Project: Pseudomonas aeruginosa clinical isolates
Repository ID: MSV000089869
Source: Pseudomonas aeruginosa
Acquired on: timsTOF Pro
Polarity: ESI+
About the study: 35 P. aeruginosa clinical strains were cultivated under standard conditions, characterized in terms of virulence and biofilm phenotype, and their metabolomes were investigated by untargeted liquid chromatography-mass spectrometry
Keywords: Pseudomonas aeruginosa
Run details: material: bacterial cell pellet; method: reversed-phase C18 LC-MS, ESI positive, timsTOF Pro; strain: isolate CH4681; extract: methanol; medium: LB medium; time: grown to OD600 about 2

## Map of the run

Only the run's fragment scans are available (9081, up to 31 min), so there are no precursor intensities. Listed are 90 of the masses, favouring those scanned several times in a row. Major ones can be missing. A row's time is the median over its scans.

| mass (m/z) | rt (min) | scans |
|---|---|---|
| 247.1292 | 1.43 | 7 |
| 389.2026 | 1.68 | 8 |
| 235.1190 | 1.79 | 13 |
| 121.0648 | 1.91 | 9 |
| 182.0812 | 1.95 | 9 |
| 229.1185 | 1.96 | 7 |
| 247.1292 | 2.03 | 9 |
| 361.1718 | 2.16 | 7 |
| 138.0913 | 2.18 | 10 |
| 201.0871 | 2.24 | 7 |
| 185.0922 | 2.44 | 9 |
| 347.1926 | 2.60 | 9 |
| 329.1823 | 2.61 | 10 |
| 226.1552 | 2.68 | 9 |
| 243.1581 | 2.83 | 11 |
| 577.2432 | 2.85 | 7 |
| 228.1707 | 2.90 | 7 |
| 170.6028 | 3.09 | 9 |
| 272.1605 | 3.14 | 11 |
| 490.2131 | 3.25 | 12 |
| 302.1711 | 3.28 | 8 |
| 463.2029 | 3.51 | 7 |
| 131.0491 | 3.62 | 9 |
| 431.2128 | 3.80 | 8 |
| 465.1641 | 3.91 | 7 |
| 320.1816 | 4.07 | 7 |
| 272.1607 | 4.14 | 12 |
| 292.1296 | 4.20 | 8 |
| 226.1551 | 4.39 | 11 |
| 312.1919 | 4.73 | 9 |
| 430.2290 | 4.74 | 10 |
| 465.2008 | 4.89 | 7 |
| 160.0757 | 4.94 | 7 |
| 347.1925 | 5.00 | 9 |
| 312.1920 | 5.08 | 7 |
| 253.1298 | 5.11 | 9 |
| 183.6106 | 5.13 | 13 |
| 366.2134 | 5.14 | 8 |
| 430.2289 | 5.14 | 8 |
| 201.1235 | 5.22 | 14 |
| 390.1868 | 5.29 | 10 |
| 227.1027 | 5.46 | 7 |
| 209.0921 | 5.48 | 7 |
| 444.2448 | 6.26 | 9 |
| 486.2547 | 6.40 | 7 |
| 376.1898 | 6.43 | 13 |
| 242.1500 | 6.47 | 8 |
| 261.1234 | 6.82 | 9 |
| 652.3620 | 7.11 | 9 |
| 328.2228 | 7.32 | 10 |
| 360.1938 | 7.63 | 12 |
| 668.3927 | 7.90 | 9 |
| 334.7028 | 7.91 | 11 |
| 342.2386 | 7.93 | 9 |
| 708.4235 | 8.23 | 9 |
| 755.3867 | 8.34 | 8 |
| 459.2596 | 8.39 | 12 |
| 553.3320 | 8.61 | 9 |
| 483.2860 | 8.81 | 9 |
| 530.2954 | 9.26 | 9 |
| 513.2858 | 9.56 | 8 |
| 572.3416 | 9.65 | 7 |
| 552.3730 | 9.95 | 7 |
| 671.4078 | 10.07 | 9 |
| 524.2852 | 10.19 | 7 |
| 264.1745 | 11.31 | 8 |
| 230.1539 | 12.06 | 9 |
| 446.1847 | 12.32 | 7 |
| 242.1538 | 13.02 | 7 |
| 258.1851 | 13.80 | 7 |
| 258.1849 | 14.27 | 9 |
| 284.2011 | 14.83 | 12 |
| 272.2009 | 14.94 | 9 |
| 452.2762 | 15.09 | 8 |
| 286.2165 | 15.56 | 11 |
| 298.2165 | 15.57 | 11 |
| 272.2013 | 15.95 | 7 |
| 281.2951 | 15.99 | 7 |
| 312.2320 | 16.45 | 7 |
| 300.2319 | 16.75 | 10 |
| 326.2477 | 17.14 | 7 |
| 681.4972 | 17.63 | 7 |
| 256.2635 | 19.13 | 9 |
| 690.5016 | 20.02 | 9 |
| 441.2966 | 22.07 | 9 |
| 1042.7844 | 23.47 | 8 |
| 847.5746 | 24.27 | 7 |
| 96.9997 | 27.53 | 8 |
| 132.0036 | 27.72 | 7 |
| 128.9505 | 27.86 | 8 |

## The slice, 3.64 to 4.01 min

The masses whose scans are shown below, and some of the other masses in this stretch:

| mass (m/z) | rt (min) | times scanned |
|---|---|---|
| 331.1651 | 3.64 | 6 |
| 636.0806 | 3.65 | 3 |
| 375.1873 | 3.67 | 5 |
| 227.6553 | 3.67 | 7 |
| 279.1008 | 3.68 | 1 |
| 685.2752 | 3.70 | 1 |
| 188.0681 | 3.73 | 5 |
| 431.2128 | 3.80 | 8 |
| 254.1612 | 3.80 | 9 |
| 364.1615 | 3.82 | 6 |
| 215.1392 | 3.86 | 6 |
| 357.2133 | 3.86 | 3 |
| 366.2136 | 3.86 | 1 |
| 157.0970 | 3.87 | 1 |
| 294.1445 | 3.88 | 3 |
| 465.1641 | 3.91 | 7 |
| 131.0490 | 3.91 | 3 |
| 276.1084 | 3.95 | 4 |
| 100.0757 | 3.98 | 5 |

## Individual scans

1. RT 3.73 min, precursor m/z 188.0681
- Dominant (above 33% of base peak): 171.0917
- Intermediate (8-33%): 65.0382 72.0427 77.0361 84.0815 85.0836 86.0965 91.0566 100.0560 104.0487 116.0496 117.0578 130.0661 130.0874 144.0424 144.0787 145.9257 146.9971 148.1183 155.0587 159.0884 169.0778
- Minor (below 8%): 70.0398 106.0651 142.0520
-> Tentative composition C9H11NNaO2+.

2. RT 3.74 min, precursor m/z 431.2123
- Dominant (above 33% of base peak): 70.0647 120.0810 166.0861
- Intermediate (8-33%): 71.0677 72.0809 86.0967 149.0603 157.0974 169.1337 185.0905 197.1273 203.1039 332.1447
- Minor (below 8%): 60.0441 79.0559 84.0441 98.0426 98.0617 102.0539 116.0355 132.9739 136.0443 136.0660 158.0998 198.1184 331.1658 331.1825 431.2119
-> Ion C18H31N4O8+, likely [M+H]+ of C18H30N4O8; structure open.
Chance of each structure for C18H30N4O8 [M+H]+: CC(C)C(N)C(=O)N1CCCC1C(=O)NC(CO)C(=O)NC(CCC(=O)O)C(=O)O (in silico) (0.13) | something else (0.87)
Peak assignments: 60.0441 C2H6NO+ | 70.0647 C4H8N+ | 72.0809 C4H10N+ | 84.0441 C4H6NO+ | 86.0967 C5H12N+ | 120.0810 C8H10N+ | 149.0603 C9H9O2+ | 157.0974 C7H13N2O2+ | 166.0861 C9H12NO2+ | 169.1337 C9H17N2O+ | 331.1825 C10H27N4O8+ | 332.1447 C13H22N3O7+ loss of C5H9NO | 431.2119 C18H31N4O8+ precursor

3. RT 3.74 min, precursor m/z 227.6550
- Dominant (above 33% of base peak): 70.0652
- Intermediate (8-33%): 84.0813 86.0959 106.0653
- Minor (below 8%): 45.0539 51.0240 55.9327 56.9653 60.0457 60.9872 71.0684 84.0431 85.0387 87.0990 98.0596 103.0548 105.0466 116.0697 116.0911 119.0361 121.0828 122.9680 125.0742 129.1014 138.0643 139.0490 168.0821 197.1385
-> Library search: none. No confident formula.

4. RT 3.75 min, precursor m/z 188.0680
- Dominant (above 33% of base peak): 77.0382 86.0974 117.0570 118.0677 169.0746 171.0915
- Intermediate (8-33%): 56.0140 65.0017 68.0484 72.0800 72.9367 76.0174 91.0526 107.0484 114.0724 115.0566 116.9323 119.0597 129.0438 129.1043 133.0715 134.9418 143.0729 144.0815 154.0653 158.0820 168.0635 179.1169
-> Tentative composition C9H11NNaO2+. A better scan would help confirm this.

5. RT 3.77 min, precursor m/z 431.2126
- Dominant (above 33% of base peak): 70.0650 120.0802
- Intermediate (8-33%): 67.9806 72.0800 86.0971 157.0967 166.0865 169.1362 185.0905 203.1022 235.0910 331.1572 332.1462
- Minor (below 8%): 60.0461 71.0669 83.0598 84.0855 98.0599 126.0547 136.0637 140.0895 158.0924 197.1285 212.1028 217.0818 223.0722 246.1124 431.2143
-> Ion C18H31N4O8+, likely [M+H]+ of C18H30N4O8; structure open.
Chance of each structure for C18H30N4O8 [M+H]+: CC(C)C(N)C(=O)N1CCCC1C(=O)NC(CO)C(=O)NC(CCC(=O)O)C(=O)O (in silico) (0.13) | something else (0.87)
Peak assignments: 70.0650 C4H8N+ | 72.0800 C4H10N+ | 83.0598 C4H7N2+ | 86.0971 C5H12N+ | 98.0599 C5H8NO+ | 120.0802 C8H10N+ | 126.0547 C6H8NO2+ | 157.0967 C7H13N2O2+ | 158.0924 C6H12N3O2+ | 166.0865 C9H12NO2+ | 197.1285 C10H17N2O2+ | 203.1022 C8H15N2O4+ | 212.1028 C9H14N3O3+ | 217.0818 C8H13N2O5+ | 223.0722 C10H11N2O4+ | 431.2143 C18H31N4O8+ precursor

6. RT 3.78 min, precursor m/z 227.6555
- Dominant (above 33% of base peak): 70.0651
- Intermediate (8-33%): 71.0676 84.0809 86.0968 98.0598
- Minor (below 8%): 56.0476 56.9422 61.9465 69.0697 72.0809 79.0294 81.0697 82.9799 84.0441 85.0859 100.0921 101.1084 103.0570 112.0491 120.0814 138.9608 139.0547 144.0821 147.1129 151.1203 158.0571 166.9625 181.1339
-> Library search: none. No confident formula.

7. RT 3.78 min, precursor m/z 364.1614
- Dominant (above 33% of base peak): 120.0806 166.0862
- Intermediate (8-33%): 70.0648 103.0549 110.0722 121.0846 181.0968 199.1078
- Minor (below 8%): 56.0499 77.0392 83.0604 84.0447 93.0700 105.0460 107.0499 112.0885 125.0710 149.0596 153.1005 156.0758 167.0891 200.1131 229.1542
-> Ion C16H22N5O5+, likely [M+H]+ of C16H21N5O5; structure open. A better scan would help confirm this.
Chance of each structure for C16H21N5O5 [M+H]+: O=C1CCC(C(=O)N2CCCC2C(=O)NC(Cc2cnc[nH]2)C(=O)O)N1 (in silico) (0.08) | C=C(NC(C)=O)C(=O)N1CCCC1C(=O)NC(Cc1cnc[nH]1)C(=O)O (in silico) (0.05) | something else (0.87)
Peak assignments: 56.0499 C3H6N+ | 70.0648 C4H8N+ | 84.0447 C4H6NO+ | 103.0549 C8H7+ | 120.0806 C8H10N+ | 156.0758 C6H10N3O2+ | 166.0862 C9H12NO2+ | 181.0968 C9H13N2O2+ | 199.1078 C9H15N2O3+

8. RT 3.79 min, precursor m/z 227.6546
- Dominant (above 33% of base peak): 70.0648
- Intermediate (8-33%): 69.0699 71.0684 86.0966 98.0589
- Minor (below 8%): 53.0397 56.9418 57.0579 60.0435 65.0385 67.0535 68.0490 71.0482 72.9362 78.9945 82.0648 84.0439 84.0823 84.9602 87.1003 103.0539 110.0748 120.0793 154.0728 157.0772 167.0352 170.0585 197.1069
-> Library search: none. No confident formula.

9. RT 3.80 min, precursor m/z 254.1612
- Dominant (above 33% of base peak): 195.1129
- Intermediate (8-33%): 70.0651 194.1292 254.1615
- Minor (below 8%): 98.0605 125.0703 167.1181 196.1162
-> Tentatively Verpacamide A, NC(N)=NCCCC1NC(=O)C2CCCN2C1=O or a related isomer (C11H19N5O2, [M+H]+). Class: Carboxylic acids and derivatives.
Peak assignments: 70.0651 C4H8N+ | 98.0605 C5H8NO+ | 125.0703 C6H9N2O+ | 167.1181 C9H15N2O+ loss of C2H5N3O | 194.1292 C10H16N3O+ loss of CH4N2O | 195.1129 C10H15N2O2+ loss of CH5N3 | 254.1615 C11H20N5O2+ precursor

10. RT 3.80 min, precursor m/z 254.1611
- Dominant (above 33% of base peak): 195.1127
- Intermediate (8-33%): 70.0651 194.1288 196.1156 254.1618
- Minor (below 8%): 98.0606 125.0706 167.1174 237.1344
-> Tentatively Verpacamide A, NC(N)=NCCCC1NC(=O)C2CCCN2C1=O or a related isomer (C11H19N5O2, [M+H]+). Class: Carboxylic acids and derivatives.
Peak assignments: 70.0651 C4H8N+ | 98.0606 C5H8NO+ | 125.0706 C6H9N2O+ | 167.1174 C9H15N2O+ loss of C2H5N3O | 194.1288 C10H16N3O+ loss of CH4N2O | 195.1127 C10H15N2O2+ loss of CH5N3 | 254.1618 C11H20N5O2+ precursor

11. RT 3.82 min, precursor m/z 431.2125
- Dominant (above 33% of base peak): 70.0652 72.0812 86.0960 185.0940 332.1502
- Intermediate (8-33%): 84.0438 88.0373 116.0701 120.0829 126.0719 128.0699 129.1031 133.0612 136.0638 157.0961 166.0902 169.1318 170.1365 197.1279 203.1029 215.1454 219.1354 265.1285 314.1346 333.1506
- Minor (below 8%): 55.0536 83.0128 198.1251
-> Ion C18H31N4O8+, likely [M+H]+ of C18H30N4O8; structure open. Class: Polypeptides. A better scan would help confirm this.
Chance of each structure for C18H30N4O8 [M+H]+: CC(C)C(N)C(=O)N1CCCC1C(=O)NC(CO)C(=O)NC(CCC(=O)O)C(=O)O (in silico) (0.18) | something else (0.82)
Peak assignments: 55.0536 C4H7+ | 70.0652 C4H8N+ | 72.0812 C4H10N+ | 83.0128 C4H3O2+ | 84.0438 C4H6NO+ | 86.0960 C5H12N+ | 116.0701 C5H10NO2+ | 128.0699 C6H10NO2+ | 129.1031 C6H13N2O+ | 133.0612 C4H9N2O3+ | 157.0961 C7H13N2O2+ | 185.0940 C11H11N3+• | 197.1279 C10H17N2O2+ | 203.1029 C8H15N2O4+ | 314.1346 C13H20N3O6+

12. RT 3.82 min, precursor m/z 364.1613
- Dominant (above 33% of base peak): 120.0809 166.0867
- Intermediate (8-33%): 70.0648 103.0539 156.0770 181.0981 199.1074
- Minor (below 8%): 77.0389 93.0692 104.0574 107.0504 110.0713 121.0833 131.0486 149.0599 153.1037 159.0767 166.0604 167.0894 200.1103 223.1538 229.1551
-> Ion C16H22N5O5+, likely [M+H]+ of C16H21N5O5; structure open. A better scan would help confirm this.
Chance of each structure for C16H21N5O5 [M+H]+: O=C1CCC(C(=O)N2CCCC2C(=O)NC(Cc2cnc[nH]2)C(=O)O)N1 (in silico) (0.08) | C=C(NC(C)=O)C(=O)N1CCCC1C(=O)NC(Cc1cnc[nH]1)C(=O)O (in silico) (0.05) | something else (0.87)
Peak assignments: 70.0648 C4H8N+ | 93.0692 C7H9+ | 103.0539 C8H7+ | 110.0713 C5H8N3+ | 120.0809 C8H10N+ | 131.0486 C9H7O+ | 149.0599 C9H9O2+ | 156.0770 C6H10N3O2+ | 166.0867 C9H12NO2+ | 181.0981 C9H13N2O2+ | 199.1074 C9H15N2O3+

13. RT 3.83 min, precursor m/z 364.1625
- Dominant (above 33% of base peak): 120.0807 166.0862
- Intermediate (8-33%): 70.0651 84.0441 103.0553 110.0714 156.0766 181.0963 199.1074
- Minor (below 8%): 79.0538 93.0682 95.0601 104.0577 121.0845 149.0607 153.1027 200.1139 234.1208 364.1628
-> Tentative composition C16H22N5O5+. A better scan would help confirm this.
Chance of each structure for C16H21N5O5 [M+H]+: O=C1CCC(C(=O)N2CCCC2C(=O)NC(Cc2cnc[nH]2)C(=O)O)N1 (in silico) (0.07) | C=C(NC(C)=O)C(=O)N1CCCC1C(=O)NC(Cc1cnc[nH]1)C(=O)O (in silico) (0.05) | something else (0.88)
Peak assignments: 70.0651 C4H8N+ | 79.0538 C6H7+ | 84.0441 C4H6NO+ | 110.0714 C5H8N3+ | 120.0807 C8H10N+ | 153.1027 C8H13N2O+ | 156.0766 C6H10N3O2+ | 166.0862 C9H12NO2+ | 181.0963 C9H13N2O2+ | 199.1074 C9H15N2O3+ | 364.1628 C16H22N5O5+ precursor

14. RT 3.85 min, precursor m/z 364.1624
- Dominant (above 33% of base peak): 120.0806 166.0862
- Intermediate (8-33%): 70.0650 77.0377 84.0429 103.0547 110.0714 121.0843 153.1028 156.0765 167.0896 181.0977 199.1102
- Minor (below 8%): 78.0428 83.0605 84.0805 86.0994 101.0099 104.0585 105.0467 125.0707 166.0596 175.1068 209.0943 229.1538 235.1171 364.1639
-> Ion C16H22N5O5+, likely [M+H]+ of C16H21N5O5; structure open. A better scan would help confirm this.
Chance of each structure for C16H21N5O5 [M+H]+: O=C1CCC(C(=O)N2CCCC2C(=O)NC(Cc2cnc[nH]2)C(=O)O)N1 (in silico) (0.08) | C=C(NC(C)=O)C(=O)N1CCCC1C(=O)NC(Cc1cnc[nH]1)C(=O)O (in silico) (0.04) | something else (0.88)
Peak assignments: 70.0650 C4H8N+ | 77.0377 C6H5+ | 83.0605 C4H7N2+ | 103.0547 C8H7+ | 110.0714 C5H8N3+ | 120.0806 C8H10N+ | 153.1028 C8H13N2O+ | 156.0765 C6H10N3O2+ | 166.0862 C9H12NO2+ | 181.0977 C9H13N2O2+ | 199.1102 C12H13N3+• | 364.1639 C16H22N5O5+ precursor

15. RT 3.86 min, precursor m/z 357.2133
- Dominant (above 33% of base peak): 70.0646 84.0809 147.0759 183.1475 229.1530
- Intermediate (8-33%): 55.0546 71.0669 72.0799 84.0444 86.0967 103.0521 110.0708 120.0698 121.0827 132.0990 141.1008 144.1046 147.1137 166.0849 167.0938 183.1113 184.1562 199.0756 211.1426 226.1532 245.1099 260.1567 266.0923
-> Tentative composition C16H29N4O5+.
Chance of each structure for C16H28N4O5 [M+H]+: Pro-Ile-Gln, CCC(C)C(NC(=O)C1CCCN1)C(=O)NC(CCC(N)=O)C(=O)O (0.14) | Gln-Pro-Ile, CCC(C)C(NC(=O)C1CCCN1C(=O)C(N)CCC(N)=O)C(=O)O (0.05) | something else (0.81)
Peak assignments: 55.0546 C4H7+ | 70.0646 C4H8N+ | 72.0799 C4H10N+ | 84.0444 C4H6NO+ | 84.0809 C5H10N+ | 86.0967 C5H12N+ | 110.0708 C5H8N3+ | 147.0759 C5H11N2O3+ | 147.1137 C6H15N2O2+ | 166.0849 C7H10N4O+• | 167.0938 C9H13NO2+• | 199.0756 C13H11O2+

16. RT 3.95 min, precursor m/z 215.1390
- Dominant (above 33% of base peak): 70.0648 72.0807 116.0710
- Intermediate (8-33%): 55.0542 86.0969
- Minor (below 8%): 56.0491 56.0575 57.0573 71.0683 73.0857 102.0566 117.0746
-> [M+H]+ of Valylproline (C10H18N2O3); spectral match. CC(C)C(N)C(=O)N1CCCC1C(=O)O.
Peak assignments: 55.0542 C4H7+ | 70.0648 C4H8N+ pyrrolinium (proline/pyrrolidine immonium) | 72.0807 C4H10N+ valine immonium | 86.0969 C5H12N+ | 116.0710 C5H10NO2+ (piece *N1CCCC1C(=O)O)

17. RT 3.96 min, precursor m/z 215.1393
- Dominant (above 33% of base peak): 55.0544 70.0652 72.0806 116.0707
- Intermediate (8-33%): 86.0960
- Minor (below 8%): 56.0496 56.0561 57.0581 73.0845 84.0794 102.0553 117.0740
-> [M+H]+ of Valylproline (C10H18N2O3); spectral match. CC(C)C(N)C(=O)N1CCCC1C(=O)O.
Peak assignments: 55.0544 C4H7+ | 70.0652 C4H8N+ pyrrolinium (proline/pyrrolidine immonium) | 72.0806 C4H10N+ valine immonium | 86.0960 C5H12N+ | 116.0707 C5H10NO2+ (piece *N1CCCC1C(=O)O)

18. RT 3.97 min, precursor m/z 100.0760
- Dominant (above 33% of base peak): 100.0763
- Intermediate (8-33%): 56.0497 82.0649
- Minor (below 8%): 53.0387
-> Composition C5H10NO+; not identified further.
Chance of each structure for C5H9NO [M+H]+: 5-iminopent-3-en-2-ol, CC(O)C=CC=N (0.06) | 1-(2,3-dihydroazet-4-yl)ethanol, CC(O)C1=NCC1 (0.04) | 3-iminopent-4-en-2-ol, C=CC(=N)C(C)O (0.03) | something else (0.87)
Peak assignments: 53.0387 C4H5+ loss of CH5NO | 56.0497 C3H6N+ loss of C2H4O | 82.0649 C5H8N+ loss of H2O | 100.0763 C5H10NO+ precursor

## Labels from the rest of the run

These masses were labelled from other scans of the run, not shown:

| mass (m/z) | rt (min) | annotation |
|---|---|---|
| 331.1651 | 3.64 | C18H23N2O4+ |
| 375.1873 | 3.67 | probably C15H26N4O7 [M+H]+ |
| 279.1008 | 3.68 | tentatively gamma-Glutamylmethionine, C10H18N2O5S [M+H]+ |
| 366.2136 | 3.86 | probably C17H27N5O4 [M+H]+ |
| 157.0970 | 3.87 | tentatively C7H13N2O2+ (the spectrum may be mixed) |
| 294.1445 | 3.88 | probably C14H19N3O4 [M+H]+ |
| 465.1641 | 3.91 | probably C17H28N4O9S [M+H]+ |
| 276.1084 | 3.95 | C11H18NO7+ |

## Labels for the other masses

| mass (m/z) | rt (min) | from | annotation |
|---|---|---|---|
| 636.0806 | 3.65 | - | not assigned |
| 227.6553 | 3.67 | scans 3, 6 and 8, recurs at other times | not assigned (perhaps background, or a peak's tail) |
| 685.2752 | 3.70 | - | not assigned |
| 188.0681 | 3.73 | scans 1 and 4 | tentatively C9H11NNaO2+ |
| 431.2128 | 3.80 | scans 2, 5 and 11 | probably C18H30N4O8 [M+H]+ |
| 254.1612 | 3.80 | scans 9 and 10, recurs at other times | tentatively Verpacamide A or an isomer, C11H19N5O2 [M+H]+ (perhaps background, or a peak's tail) |
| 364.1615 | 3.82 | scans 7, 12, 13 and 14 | probably C16H21N5O5 [M+H]+ |
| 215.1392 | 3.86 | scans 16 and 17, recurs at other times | putatively Valylproline, C10H18N2O3 [M+H]+ (perhaps background, or a peak's tail) |
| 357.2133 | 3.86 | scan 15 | tentatively C16H29N4O5+ |
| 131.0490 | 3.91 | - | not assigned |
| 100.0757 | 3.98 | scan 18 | C5H10NO+ |